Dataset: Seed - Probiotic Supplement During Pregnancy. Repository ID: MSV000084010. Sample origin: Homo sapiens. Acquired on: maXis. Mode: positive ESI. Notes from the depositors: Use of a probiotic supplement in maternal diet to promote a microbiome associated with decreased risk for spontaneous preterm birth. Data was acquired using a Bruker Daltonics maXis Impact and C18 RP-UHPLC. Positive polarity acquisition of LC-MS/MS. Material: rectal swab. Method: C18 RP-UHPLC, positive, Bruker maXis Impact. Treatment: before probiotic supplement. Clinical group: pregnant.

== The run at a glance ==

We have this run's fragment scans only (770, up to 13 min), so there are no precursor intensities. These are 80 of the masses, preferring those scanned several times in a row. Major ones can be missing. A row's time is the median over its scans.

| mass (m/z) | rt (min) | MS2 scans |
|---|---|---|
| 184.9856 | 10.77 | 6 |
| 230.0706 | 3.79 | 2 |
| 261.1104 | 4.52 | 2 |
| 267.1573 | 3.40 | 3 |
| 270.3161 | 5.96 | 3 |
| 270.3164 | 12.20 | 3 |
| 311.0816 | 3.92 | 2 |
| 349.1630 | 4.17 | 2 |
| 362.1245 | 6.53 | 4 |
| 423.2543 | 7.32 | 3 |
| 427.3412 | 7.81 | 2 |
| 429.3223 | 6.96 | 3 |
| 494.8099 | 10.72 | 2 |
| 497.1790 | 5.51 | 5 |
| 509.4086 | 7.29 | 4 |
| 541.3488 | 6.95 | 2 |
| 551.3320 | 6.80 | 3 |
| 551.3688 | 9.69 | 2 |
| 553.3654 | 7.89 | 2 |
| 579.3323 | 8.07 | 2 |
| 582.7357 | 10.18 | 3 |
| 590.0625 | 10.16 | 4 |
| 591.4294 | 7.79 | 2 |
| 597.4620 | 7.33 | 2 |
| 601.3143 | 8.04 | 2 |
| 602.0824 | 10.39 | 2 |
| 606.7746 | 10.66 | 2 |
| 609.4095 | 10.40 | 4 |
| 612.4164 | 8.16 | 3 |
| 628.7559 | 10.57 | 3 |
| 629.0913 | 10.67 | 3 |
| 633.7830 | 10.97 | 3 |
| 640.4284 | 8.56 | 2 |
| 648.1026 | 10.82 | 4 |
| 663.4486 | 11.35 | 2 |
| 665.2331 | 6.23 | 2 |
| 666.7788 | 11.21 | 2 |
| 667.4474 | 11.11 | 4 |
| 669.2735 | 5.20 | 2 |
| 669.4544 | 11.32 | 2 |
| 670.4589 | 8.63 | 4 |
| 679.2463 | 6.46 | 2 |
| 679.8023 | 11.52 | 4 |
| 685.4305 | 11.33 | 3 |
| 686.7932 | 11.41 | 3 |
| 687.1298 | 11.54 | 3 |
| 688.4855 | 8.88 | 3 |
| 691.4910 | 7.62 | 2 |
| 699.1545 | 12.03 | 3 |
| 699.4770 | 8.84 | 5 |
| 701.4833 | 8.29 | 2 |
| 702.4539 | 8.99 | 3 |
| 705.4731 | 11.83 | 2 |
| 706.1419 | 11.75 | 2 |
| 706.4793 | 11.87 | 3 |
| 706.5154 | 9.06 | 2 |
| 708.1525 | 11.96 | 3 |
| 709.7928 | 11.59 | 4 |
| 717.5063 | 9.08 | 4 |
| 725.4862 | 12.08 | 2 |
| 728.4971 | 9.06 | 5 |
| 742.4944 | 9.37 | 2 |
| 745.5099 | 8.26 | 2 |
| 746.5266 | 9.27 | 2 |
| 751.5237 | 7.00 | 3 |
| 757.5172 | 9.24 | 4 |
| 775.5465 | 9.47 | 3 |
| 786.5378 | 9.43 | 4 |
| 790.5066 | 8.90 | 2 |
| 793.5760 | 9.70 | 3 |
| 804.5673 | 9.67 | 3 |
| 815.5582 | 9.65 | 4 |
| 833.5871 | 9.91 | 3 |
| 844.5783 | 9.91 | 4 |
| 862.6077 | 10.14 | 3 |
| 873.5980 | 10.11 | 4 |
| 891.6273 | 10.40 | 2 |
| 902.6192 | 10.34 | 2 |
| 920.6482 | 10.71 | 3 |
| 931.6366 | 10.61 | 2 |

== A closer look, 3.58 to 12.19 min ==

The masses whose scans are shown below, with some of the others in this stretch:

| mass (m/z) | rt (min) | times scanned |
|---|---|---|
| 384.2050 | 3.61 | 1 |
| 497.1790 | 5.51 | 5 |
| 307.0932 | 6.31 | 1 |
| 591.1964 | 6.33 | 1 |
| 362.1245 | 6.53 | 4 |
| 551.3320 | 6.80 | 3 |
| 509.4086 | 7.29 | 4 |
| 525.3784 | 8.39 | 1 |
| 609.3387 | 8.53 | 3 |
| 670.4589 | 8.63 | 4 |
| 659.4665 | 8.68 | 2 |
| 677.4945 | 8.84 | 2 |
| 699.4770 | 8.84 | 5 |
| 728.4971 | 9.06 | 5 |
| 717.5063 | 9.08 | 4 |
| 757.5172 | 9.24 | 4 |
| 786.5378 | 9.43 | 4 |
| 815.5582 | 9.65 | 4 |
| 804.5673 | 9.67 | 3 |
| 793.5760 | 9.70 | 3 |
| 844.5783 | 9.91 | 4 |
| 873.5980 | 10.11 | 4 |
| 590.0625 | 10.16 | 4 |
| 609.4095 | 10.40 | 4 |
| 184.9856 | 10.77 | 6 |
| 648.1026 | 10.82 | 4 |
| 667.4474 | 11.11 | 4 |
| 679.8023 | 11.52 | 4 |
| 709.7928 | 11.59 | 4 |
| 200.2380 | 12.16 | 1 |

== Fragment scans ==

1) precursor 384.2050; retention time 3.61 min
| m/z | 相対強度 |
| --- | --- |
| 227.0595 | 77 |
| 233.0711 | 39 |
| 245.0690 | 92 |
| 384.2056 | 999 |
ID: Tentative composition C23H27N3NaO+.
Peak assignments: m/z 384.2056 C23H27N3NaO+ precursor; m/z 245.0690 C14H10N2NaO+; m/z 227.0595 C14H8N2Na+

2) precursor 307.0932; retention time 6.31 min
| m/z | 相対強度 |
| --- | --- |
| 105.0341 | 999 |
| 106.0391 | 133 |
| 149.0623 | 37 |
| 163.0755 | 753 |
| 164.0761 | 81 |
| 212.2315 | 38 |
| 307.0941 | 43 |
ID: Tentatively CC(COC(=O)c1ccccc1)OC(=O)c1ccccc1 (C17H16O4, [M+Na]+). This scan alone may not settle the call.
Peak assignments: m/z 307.0941 C17H16NaO4+ precursor; m/z 105.0341 C7H5O+
Structure candidates for C17H16O4 [M+Na]+, most likely first: CC(COC(=O)c1ccccc1)OC(=O)c1ccccc1 0.55; other 0.45

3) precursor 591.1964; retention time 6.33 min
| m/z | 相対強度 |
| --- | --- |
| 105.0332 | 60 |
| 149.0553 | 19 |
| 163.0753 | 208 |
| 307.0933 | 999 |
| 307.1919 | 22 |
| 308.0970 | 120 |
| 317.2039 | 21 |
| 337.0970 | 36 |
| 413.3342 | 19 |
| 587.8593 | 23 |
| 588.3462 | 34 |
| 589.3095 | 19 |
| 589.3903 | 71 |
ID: Appears at about the same time as scan 2, and together they fit one molecule, C17H16O4, as [M+Na]+ there and [2M+Na]+ here. That would make the ion C34H32NaO8+.
Peak assignments: m/z 307.0933 C17H16NaO4+

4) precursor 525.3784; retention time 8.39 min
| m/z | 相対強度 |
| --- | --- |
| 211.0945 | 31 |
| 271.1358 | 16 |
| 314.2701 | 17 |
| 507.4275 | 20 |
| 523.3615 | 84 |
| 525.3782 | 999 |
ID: Tentative composition C28H54NaO7+. This scan alone may not settle the call.

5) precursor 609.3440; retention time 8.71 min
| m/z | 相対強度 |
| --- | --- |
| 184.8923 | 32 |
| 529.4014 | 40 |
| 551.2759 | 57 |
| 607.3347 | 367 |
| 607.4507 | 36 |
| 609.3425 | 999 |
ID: Likely siloxane background ion. This scan alone may not settle the call.

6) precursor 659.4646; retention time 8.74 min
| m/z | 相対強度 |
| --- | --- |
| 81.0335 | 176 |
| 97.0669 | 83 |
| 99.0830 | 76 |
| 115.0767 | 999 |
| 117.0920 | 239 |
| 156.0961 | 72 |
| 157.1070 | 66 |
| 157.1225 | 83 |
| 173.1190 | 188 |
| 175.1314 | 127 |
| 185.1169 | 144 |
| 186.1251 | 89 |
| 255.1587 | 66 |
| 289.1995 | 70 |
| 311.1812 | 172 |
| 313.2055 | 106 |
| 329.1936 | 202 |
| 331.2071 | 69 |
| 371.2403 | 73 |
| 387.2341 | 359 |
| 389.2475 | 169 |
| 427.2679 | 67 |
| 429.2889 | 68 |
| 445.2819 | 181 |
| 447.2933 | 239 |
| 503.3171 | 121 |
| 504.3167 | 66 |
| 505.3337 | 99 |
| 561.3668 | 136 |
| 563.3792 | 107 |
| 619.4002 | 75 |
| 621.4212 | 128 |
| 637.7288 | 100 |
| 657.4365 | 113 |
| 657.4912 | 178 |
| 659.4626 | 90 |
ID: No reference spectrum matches. Ranked ion formulas (unconfirmed): C43H63O5+ 0.12. Small ions: 99.0830 C6H11O+.

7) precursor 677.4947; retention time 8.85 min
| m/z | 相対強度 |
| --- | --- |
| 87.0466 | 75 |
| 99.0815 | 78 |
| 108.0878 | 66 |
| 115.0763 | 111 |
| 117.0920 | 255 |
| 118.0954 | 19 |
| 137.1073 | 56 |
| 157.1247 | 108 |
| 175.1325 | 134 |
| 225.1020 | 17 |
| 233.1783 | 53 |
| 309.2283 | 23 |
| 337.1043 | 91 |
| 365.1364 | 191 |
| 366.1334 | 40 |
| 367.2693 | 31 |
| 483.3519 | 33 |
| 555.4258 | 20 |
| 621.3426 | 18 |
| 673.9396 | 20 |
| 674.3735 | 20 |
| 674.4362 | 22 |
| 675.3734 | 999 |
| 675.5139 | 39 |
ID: Tentative composition C40H69O8+. This ion alone may not settle the call.

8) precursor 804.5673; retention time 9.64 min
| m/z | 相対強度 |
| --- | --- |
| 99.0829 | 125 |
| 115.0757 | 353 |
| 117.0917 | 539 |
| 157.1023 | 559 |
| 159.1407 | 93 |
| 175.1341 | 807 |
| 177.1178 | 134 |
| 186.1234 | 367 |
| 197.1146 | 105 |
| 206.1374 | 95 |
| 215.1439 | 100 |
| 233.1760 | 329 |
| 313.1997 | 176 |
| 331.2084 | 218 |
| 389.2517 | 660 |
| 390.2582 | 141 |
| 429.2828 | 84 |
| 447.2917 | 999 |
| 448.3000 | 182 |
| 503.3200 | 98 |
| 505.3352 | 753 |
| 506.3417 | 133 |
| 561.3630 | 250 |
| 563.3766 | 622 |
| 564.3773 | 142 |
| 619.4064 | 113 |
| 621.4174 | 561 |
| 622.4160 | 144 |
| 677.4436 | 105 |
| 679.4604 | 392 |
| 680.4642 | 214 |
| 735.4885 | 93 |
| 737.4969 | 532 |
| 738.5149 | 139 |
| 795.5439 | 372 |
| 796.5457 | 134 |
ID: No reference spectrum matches. No formula scored well. Small ions: 159.1407 C9H19O2+, 99.0829 C6H11O+.

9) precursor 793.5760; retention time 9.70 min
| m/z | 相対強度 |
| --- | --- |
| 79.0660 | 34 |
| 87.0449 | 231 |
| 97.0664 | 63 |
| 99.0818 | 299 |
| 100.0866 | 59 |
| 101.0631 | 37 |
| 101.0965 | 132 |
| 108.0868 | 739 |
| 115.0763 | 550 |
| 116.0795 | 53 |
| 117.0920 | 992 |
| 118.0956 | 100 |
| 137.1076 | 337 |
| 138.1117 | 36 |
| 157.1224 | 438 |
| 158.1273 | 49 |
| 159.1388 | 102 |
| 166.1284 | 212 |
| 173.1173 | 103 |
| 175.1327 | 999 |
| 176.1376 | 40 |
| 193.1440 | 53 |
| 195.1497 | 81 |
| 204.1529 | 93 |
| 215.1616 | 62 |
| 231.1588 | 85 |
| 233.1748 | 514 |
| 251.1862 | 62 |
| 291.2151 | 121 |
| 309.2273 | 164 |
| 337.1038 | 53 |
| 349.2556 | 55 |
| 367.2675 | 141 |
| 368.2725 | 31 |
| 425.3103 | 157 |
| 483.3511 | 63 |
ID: Tentative composition C44H83NaO8P+. This ion alone may not settle the call.
Peak assignments: m/z 291.2151 C22H27+; m/z 251.1862 C12H27O5+; m/z 233.1748 C12H25O4+; m/z 231.1588 C12H23O4+; m/z 193.1440 C9H21O4+; m/z 175.1327 C9H19O3+; m/z 173.1173 C9H17O3+; m/z 159.1388 C9H19O2+; m/z 157.1224 C9H17O2+; m/z 117.0920 C6H13O2+; m/z 115.0763 C6H11O2+; m/z 101.0965 C6H13O+; m/z 99.0818 C6H11O+; m/z 97.0664 C6H9O+; m/z 87.0449 C4H7O2+

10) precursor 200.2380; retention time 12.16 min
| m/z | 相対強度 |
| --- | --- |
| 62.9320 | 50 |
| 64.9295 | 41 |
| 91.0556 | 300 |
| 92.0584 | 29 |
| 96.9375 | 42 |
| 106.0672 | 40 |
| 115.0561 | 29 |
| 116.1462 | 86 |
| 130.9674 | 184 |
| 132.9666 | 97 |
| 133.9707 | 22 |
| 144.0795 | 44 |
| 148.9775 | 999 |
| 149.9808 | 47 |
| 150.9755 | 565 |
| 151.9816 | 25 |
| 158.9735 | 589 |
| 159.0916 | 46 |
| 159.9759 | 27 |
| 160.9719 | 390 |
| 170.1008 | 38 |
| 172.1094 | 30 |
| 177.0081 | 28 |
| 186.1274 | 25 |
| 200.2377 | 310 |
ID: Tentative composition C13H30N+. Some main peaks are unassigned, so the spectrum may be mixed.

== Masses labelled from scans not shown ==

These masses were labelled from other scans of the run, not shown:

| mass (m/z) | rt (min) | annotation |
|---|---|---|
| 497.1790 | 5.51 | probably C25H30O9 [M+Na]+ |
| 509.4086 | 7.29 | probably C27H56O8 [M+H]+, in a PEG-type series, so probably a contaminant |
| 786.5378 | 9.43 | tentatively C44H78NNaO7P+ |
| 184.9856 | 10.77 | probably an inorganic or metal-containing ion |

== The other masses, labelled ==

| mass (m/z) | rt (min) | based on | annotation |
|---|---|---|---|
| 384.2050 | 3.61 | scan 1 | tentatively C23H27N3NaO+ |
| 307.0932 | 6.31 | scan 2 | tentatively CC(COC(=O)c1ccccc1)OC(=O)c1ccccc1, C17H16O4 [M+Na]+, usually a lab contaminant |
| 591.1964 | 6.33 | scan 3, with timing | probably [2M+Na]+ of the molecule that gives 307.0932 (tentatively CC(COC(=O)c1ccccc1)OC(=O)c1ccccc1), usually a lab contaminant |
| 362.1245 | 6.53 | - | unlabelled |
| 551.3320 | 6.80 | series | probably an ethoxylated polymer, one of a series 44.026 Da apart in neutral mass |
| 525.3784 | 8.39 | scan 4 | tentatively C28H54NaO7+ |
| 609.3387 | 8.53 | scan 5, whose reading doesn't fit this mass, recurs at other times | unlabelled (perhaps background, or a peak's tail) |
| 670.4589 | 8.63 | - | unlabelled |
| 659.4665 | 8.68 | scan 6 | unlabelled |
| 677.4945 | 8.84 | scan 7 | tentatively C40H69O8+ |
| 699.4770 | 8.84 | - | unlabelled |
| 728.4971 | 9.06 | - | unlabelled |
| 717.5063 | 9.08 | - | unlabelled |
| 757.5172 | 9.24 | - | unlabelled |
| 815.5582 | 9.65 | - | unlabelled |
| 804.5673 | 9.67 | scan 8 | unlabelled |
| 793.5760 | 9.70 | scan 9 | tentatively C44H83NaO8P+ |
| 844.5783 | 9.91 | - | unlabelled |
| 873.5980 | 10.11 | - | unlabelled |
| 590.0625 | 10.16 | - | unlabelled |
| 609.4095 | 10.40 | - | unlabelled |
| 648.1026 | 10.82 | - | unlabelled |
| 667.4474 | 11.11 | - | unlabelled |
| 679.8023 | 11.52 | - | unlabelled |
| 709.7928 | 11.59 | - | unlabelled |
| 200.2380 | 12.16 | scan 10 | tentatively C13H30N+ (the spectrum may be mixed) |

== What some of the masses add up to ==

- At 6.31 min, 2 masses probably come from one molecule, tentatively CC(COC(=O)c1ccccc1)OC(=O)c1ccccc1 (C17H16O4), usually a lab contaminant: 307.0932 [M+Na]+ and 591.1964 [2M+Na]+.